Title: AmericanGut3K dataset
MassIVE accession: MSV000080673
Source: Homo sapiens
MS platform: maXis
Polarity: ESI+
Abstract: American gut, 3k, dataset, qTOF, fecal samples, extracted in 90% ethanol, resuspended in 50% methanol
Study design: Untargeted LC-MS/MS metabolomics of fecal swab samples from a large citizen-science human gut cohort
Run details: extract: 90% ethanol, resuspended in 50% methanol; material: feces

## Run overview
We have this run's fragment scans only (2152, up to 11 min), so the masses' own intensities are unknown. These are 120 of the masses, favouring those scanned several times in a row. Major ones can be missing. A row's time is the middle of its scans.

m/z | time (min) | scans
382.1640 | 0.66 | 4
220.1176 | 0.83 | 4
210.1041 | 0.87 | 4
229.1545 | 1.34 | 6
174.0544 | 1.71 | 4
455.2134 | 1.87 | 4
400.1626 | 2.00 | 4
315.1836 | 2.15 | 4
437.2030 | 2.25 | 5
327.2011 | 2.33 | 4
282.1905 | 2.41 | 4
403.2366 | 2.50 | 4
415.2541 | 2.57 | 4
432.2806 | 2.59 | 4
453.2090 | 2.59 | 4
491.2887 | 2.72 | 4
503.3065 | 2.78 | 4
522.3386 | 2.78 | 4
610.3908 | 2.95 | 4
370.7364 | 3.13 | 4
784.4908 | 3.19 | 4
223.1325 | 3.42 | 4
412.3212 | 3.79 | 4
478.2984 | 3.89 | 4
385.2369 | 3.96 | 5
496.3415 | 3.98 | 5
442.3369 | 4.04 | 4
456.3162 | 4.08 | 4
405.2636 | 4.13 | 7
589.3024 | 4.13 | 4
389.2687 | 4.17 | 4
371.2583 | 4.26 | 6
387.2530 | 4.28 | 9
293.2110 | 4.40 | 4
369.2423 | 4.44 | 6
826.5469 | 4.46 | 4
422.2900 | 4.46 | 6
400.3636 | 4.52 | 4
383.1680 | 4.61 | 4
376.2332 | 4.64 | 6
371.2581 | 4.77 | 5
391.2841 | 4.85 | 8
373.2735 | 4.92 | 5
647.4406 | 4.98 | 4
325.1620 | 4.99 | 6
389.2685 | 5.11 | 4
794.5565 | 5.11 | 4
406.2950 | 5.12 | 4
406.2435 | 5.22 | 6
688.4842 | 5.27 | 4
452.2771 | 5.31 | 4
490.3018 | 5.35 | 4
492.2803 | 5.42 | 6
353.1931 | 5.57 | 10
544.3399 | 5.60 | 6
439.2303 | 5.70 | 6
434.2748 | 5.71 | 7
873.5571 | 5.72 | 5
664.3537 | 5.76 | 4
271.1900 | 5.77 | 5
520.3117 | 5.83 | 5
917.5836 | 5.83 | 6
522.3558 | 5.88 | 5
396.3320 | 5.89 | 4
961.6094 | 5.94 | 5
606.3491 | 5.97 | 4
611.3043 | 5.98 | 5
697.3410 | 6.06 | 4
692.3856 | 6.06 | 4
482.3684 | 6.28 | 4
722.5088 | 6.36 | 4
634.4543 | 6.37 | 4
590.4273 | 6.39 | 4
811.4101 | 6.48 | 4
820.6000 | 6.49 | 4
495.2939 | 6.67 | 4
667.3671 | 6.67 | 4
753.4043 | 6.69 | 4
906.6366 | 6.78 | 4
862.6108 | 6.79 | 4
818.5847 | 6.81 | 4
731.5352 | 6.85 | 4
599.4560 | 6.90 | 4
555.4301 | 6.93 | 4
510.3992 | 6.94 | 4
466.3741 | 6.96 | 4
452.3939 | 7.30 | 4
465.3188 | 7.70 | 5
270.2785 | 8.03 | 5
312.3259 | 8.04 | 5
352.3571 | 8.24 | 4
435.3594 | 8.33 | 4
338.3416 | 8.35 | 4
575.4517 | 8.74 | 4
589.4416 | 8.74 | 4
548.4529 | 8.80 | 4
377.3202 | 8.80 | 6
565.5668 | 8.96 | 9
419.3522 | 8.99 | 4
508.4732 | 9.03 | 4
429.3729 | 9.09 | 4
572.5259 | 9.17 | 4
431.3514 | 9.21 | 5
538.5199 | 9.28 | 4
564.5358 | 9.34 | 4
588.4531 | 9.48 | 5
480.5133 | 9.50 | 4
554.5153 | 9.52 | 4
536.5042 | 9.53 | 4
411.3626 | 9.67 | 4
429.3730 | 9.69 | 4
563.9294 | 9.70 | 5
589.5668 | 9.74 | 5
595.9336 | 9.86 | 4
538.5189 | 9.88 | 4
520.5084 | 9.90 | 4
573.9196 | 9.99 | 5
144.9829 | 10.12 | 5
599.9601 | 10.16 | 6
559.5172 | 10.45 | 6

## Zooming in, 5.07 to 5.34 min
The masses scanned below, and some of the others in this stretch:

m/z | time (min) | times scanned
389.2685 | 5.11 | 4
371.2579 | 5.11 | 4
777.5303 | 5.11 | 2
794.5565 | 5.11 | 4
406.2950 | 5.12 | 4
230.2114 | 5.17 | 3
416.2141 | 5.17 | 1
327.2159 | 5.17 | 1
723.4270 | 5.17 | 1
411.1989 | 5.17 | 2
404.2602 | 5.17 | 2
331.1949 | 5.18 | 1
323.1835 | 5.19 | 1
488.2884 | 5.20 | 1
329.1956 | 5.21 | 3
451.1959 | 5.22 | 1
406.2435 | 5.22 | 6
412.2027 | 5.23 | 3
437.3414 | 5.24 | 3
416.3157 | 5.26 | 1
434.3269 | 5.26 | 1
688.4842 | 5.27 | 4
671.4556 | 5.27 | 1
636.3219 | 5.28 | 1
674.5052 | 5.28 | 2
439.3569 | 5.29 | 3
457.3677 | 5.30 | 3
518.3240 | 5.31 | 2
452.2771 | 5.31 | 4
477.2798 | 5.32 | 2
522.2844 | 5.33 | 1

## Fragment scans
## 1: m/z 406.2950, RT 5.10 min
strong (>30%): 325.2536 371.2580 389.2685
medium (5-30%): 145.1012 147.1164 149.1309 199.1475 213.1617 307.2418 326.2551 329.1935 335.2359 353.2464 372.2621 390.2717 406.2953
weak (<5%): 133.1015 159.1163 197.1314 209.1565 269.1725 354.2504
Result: Likely formula C24H36O4 ([M+NH4]+, ion C24H40NO4+). Confidence 0.99. Likely class: Steroids and steroid derivatives.
Structure candidates for C24H36O4 [M+NH4]+, most likely first:
3,12-Diketocholanic acid, CC(CCC(=O)O)C1CCC2C3CCC4CC(=O)CCC4(C)C3CC(=O)C12C: 0.40
3,7-Diketocholanic acid, CC(CCC(=O)O)C1CCC2C3C(=O)CC4CC(=O)CCC4(C)C3CCC12C: 0.03
not listed: 0.57
Fragment ions:
406.2953 C24H40NO4+ (precursor)
389.2685 C24H37O4+ loss of NH3
371.2580 C24H35O3+ loss of H2O + NH3
353.2464 C24H33O2+ loss of 2 H2O + NH3
335.2359 C24H31O+
325.2536 C23H33O+
307.2418 C23H31+
199.1475 C15H19+
147.1164 C11H15+
145.1012 C11H13+

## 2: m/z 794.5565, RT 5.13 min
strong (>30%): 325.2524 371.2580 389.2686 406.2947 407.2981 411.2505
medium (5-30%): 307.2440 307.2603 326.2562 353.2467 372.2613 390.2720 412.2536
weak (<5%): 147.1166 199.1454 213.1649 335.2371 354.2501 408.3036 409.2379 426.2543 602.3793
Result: Comes out with scan 1, and together they fit one molecule, C24H36O4, as [M+NH4]+ there and [2M+NH4]+ here. The ion is then C48H76NO8+.
Fragment ions:
411.2505 C26H35O4+
406.2947 C24H40NO4+
389.2686 C24H37O4+
371.2580 C24H35O3+
353.2467 C24H33O2+
335.2371 C24H31O+
325.2524 C23H33O+

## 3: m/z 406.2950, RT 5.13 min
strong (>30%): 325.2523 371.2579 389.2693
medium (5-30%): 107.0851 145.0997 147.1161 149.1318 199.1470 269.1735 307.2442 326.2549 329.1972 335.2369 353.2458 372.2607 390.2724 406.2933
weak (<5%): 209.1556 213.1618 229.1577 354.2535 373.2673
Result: Likely formula C24H36O4 ([M+NH4]+, ion C24H40NO4+). Confidence 0.98. Likely class: Steroids and steroid derivatives.
Structure candidates for C24H36O4 [M+NH4]+, most likely first:
3,12-Diketocholanic acid, CC(CCC(=O)O)C1CCC2C3CCC4CC(=O)CCC4(C)C3CC(=O)C12C: 0.40
3,7-Diketocholanic acid, CC(CCC(=O)O)C1CCC2C3C(=O)CC4CC(=O)CCC4(C)C3CCC12C: 0.03
not listed: 0.57
Fragment ions:
406.2933 C24H40NO4+ (precursor)
389.2693 C24H37O4+ loss of NH3
371.2579 C24H35O3+ loss of H2O + NH3
353.2458 C24H33O2+ loss of 2 H2O + NH3
335.2369 C24H31O+
325.2523 C23H33O+
269.1735 C15H25O4+ loss of C9H15N
199.1470 C15H19+
149.1318 C11H17+
147.1161 C11H15+
107.0851 C8H11+

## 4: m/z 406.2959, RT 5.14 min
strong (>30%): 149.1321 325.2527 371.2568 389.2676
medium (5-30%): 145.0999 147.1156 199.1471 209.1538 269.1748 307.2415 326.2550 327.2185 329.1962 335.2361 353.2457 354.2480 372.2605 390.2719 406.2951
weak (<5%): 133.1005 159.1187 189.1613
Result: The ion is C24H40NO4+. Confidence 1.00. Likely class: Steroids and steroid derivatives.
Fragment ions:
406.2951 C24H40NO4+ (precursor)
389.2676 C24H37O4+ loss of NH3
371.2568 C24H35O3+ loss of H2O + NH3
353.2457 C24H33O2+ loss of 2 H2O + NH3
335.2361 C24H31O+
325.2527 C23H33O+
307.2415 C23H31+
269.1748 C15H25O4+ loss of C9H15N
209.1538 C13H21O2+ loss of C11H19NO2
199.1471 C15H19+
149.1321 C11H17+
147.1156 C11H15+
145.0999 C11H13+
133.1005 C10H13+

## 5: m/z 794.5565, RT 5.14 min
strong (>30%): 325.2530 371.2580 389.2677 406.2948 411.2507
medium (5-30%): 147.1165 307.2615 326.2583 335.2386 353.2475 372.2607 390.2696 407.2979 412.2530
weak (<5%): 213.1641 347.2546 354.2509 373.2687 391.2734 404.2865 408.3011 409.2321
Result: Elutes with scan 1, and together they fit one molecule, C24H36O4, as [M+NH4]+ there and [2M+NH4]+ here. So this ion is probably C48H76NO8+.
Fragment ions:
411.2507 C26H35O4+
406.2948 C24H40NO4+
389.2677 C24H37O4+
371.2580 C24H35O3+
353.2475 C24H33O2+
325.2530 C23H33O+
307.2615 C20H35O2+
147.1165 C11H15+

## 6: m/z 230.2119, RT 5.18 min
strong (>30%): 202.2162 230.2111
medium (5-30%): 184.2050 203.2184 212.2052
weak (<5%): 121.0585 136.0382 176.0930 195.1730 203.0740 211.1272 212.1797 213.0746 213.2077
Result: Likely formula C13H27NO2 ([M+H]+, ion C13H28NO2+). A better scan would help confirm this. Confidence 0.87.
Fragment ions:
230.2111 C13H28NO2+ (precursor)
202.2162 C12H28NO+ loss of CO
195.1730 C13H23O+ loss of H2O + NH3
184.2050 C12H26N+ loss of CH2O2

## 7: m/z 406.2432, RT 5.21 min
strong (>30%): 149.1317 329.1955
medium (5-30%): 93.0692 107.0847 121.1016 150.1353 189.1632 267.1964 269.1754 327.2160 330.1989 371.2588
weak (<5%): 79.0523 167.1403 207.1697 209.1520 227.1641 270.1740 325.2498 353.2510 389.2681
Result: Likely formula C19H32O8 ([M+NH4]+, ion C19H36NO8+). Confidence 0.98. Likely class: Carboxylic acids and derivatives.
Fragment ions:
329.1955 C17H29O6+ loss of C2H7NO2
327.2160 C18H31O5+ loss of CH5NO3
269.1754 C15H25O4+ loss of C4H11NO4
267.1964 C16H27O3+ loss of C3H9NO5
189.1632 C14H21+
149.1317 C11H17+
121.1016 C9H13+
107.0847 C8H11+
93.0692 C7H9+

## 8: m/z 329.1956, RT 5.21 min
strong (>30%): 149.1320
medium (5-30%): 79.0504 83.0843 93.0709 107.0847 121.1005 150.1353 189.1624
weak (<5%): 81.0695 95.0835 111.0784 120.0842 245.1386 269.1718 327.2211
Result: Likely formula C17H28O6 ([M+H]+, ion C17H29O6+). A better scan would help confirm this. Confidence 0.88.
Fragment ions:
189.1624 C14H21+ loss of C3H8O6
149.1320 C11H17+ loss of C6H12O6
121.1005 C9H13+
107.0847 C8H11+

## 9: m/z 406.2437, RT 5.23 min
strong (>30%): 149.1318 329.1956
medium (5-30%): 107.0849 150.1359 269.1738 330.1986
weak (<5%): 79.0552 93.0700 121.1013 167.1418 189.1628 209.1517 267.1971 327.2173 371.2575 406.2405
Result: Likely formula C19H32O8 ([M+NH4]+, ion C19H36NO8+). Confidence 0.99. Likely class: Carboxylic acids and derivatives.
Fragment ions:
406.2405 C19H36NO8+ (precursor)
329.1956 C17H29O6+ loss of C2H7NO2
327.2173 C18H31O5+ loss of CH5NO3
269.1738 C15H25O4+ loss of C4H11NO4
149.1318 C11H17+
121.1013 C9H13+
107.0849 C8H11+
93.0700 C7H9+

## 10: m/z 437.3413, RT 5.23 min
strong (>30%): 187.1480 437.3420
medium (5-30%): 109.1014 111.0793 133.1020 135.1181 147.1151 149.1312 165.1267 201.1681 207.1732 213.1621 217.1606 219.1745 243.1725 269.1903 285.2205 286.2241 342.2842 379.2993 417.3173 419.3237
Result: Ion formula probably C30H45O2+.

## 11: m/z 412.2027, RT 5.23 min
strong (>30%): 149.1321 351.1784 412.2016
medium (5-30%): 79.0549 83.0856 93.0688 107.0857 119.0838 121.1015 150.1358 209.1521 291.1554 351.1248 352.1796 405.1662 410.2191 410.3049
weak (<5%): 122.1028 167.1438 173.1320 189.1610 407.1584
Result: Likely formula C19H32O8 ([M+Na]+, ion C19H32NaO8+). Confidence 0.91. Likely class: Carboxylic acids and derivatives. What was isolated is the M+1 isotope of that ion.

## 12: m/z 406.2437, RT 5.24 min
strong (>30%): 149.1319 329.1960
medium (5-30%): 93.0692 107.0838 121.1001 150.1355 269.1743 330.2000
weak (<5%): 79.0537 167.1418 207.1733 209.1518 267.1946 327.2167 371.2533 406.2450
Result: Likely formula C19H32O8 ([M+NH4]+, ion C19H36NO8+). Confidence 0.99. Likely class: Carboxylic acids and derivatives.
Fragment ions:
406.2450 C19H36NO8+ (precursor)
329.1960 C17H29O6+ loss of C2H7NO2
269.1743 C15H25O4+ loss of C4H11NO4
209.1518 C13H21O2+ loss of C6H15NO6
149.1319 C11H17+
121.1001 C9H13+
93.0692 C7H9+
79.0537 C6H7+

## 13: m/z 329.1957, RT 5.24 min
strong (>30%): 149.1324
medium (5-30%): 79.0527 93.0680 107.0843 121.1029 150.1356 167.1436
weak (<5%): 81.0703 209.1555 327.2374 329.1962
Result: Likely formula C17H28O6 ([M+H]+, ion C17H29O6+). Confidence 0.90. Likely class: Carboxylic acids and derivatives.
Fragment ions:
329.1962 C17H29O6+ (precursor)
167.1436 C11H19O+ loss of C6H10O5
149.1324 C11H17+ loss of C6H12O6
107.0843 C8H11+

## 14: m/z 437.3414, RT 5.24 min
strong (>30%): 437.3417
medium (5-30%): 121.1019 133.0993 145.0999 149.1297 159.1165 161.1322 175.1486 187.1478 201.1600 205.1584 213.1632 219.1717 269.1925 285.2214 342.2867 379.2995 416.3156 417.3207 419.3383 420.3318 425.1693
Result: Ion formula probably C30H45O2+.

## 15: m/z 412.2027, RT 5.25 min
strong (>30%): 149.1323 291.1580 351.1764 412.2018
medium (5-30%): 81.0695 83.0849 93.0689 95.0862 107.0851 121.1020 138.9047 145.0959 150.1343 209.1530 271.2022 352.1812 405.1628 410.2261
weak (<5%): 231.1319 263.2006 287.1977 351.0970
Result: Likely formula C19H32O8 ([M+Na]+, ion C19H32NaO8+). What was isolated is the M+1 isotope of that ion. Confidence 0.76.

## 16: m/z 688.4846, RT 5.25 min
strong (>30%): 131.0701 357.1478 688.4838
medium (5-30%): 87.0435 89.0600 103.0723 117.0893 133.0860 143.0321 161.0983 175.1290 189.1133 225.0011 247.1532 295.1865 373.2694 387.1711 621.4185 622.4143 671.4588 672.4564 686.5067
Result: Ion formula probably C33H70NO13+. Confidence 0.63.
Fragment ions:
688.4838 C33H70NO13+ (precursor)
671.4588 C33H67O13+ loss of NH3
622.4143 C31H60NO11+
621.4185 C32H61O11+
247.1532 C12H23O5+
225.0011 C9H5O7+
189.1133 C12H15NO+•
133.0860 C6H13O3+
131.0701 C6H11O3+
89.0600 C4H9O2+
87.0435 C4H7O2+

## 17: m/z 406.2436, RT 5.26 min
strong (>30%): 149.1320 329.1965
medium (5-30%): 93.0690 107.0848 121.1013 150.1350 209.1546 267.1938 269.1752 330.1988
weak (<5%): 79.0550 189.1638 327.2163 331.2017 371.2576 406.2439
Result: Likely formula C19H32O8 ([M+NH4]+, ion C19H36NO8+). Confidence 0.99. Likely class: Carboxylic acids and derivatives.
Fragment ions:
406.2439 C19H36NO8+ (precursor)
329.1965 C17H29O6+ loss of C2H7NO2
327.2163 C18H31O5+ loss of CH5NO3
269.1752 C15H25O4+ loss of C4H11NO4
267.1938 C16H27O3+ loss of C3H9NO5
149.1320 C11H17+
121.1013 C9H13+
107.0848 C8H11+
93.0690 C7H9+

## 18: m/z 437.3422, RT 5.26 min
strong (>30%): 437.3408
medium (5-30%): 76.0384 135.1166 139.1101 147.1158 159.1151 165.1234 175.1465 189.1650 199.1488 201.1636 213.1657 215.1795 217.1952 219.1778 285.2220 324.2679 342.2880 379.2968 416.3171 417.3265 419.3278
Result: Ion formula probably C30H45O2+.

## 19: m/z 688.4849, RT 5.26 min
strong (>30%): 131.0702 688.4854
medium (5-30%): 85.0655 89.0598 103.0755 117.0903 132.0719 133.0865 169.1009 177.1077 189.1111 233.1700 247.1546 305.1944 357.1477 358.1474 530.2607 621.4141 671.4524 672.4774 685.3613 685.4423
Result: Ion formula probably C33H70NO13+. Confidence 0.60.
Fragment ions:
688.4854 C33H70NO13+ (precursor)
671.4524 C33H67O13+ loss of NH3
358.1474 C16H24NO8+
305.1944 C15H29O6+
247.1546 C12H23O5+
189.1111 C9H17O4+
169.1009 C13H13+
133.0865 C6H13O3+
131.0702 C6H11O3+
117.0903 C6H13O2+
103.0755 C5H11O2+
89.0598 C4H9O2+
85.0655 C5H9O+

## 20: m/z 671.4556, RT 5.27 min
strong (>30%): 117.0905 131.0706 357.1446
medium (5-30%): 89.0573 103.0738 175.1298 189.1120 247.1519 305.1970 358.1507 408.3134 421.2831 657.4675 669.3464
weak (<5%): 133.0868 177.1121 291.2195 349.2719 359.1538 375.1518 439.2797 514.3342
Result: Ion formula probably C33H67O13+. Confidence 0.63. Likely class: Organooxygen compounds.
Structure candidates for C33H66O13 [M+H]+, most likely first:
CC(O)COC(C)COC(C)COC(C)COC(C)COC(C)COC(C)COC(C)COC(C)COC(C)COCCC(=O)O: 0.38
not listed: 0.62
Fragment ions:
349.2719 C22H37O3+
305.1970 C15H29O6+
247.1519 C12H23O5+
189.1120 C9H17O4+
131.0706 C6H11O3+
117.0905 C6H13O2+

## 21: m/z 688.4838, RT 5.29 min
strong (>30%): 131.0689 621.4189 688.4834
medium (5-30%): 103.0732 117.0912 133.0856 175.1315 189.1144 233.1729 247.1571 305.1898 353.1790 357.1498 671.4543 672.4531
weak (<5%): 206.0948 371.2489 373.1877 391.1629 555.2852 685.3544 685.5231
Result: Ion formula probably C33H70NO13+. Confidence 0.75.
Fragment ions:
688.4834 C33H70NO13+ (precursor)
672.4531 C32H66NO13+ loss of CH4
671.4543 C33H67O13+ loss of NH3
621.4189 C32H61O11+
353.1790 C15H29O9+
305.1898 C22H25O+
247.1571 C15H21NO2+•
233.1729 C12H25O4+
206.0948 C15H12N+
189.1144 C12H15NO+•
175.1315 C9H19O3+
133.0856 C6H13O3+
117.0912 C6H13O2+

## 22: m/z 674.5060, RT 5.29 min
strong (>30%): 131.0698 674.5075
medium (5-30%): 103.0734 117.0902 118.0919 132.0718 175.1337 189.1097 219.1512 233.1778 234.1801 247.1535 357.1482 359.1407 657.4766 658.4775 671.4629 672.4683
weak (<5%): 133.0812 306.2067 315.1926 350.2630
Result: Tentatively PPG (11), CC(O)COC(C)COC(C)COC(C)COC(C)COC(C)COC(C)COC(C)COC(C)COC(C)COC(C)CO or a related isomer (C33H68O12, [M+NH4]+). Confidence 0.57. Likely class: Organooxygen compounds. A better scan would help confirm this.
Structure candidates for C33H68O12 [M+NH4]+, most likely first:
PPG (11), CC(O)COC(C)COC(C)COC(C)COC(C)COC(C)COC(C)COC(C)COC(C)COC(C)COC(C)CO: 0.32
not listed: 0.68
Fragment ions:
674.5075 C33H72NO12+ (precursor)
657.4766 C33H69O12+ loss of NH3
306.2067 C18H28NO3+
247.1535 C12H23O5+
131.0698 C6H11O3+
117.0902 C6H13O2+

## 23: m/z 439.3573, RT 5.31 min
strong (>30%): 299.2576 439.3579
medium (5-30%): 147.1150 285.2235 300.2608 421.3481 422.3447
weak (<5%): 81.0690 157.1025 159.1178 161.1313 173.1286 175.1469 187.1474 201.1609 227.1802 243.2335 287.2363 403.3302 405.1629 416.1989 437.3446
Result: Ion formula probably C30H47O2+. Some main peaks are unassigned, so the spectrum may be mixed.

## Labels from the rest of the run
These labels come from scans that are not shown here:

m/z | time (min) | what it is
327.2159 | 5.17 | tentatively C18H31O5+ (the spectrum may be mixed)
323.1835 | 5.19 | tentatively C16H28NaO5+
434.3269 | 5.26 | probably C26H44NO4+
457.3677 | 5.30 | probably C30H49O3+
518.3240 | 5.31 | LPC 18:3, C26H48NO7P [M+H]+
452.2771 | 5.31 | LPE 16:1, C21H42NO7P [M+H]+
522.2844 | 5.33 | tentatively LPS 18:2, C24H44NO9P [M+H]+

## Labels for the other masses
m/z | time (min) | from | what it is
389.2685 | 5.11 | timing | probably [M+H]+ of the molecule that gives 406.2950 (C24H36O4)
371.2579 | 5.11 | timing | probably [M+H-H2O]+ of the molecule that gives 406.2950 (C24H36O4)
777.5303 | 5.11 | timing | probably [2M+H]+ of the molecule that gives 406.2950 (C24H36O4)
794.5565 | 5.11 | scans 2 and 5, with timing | probably [2M+NH4]+ of the molecule that gives 406.2950 (C24H36O4)
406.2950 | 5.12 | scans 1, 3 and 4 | probably C24H36O4 [M+NH4]+
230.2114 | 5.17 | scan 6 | probably C13H27NO2 [M+H]+
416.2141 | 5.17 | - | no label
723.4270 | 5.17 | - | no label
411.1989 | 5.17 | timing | probably [M+Na]+ of the molecule that gives 406.2435 (C19H32O8)
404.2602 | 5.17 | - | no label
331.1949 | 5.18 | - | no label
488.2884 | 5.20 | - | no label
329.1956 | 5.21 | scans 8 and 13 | probably C17H28O6 [M+H]+
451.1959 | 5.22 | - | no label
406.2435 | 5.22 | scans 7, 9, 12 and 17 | probably C19H32O8 [M+NH4]+
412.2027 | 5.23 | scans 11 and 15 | perhaps an isotope peak of C19H32NaO8+
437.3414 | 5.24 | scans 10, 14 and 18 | tentatively C30H45O2+
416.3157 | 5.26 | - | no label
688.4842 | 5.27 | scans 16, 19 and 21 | tentatively C33H70NO13+
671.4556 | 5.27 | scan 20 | tentatively C33H67O13+
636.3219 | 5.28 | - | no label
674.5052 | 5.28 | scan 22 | tentatively PPG (11) or an isomer, C33H68O12 [M+NH4]+, usually a lab contaminant
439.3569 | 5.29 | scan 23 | tentatively C30H47O2+ (the spectrum may be mixed)
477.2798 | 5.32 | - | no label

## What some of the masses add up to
- At 5.12 min, 5 masses probably come from one molecule, C24H36O4: 406.2950 [M+NH4]+, 389.2685 [M+H]+, 371.2579 [M+H-H2O]+, 777.5303 [2M+H]+ and 794.5565 [2M+NH4]+.
- At 5.22 min, 2 masses probably come from one molecule, C19H32O8: 406.2435 [M+NH4]+ and 411.1989 [M+Na]+.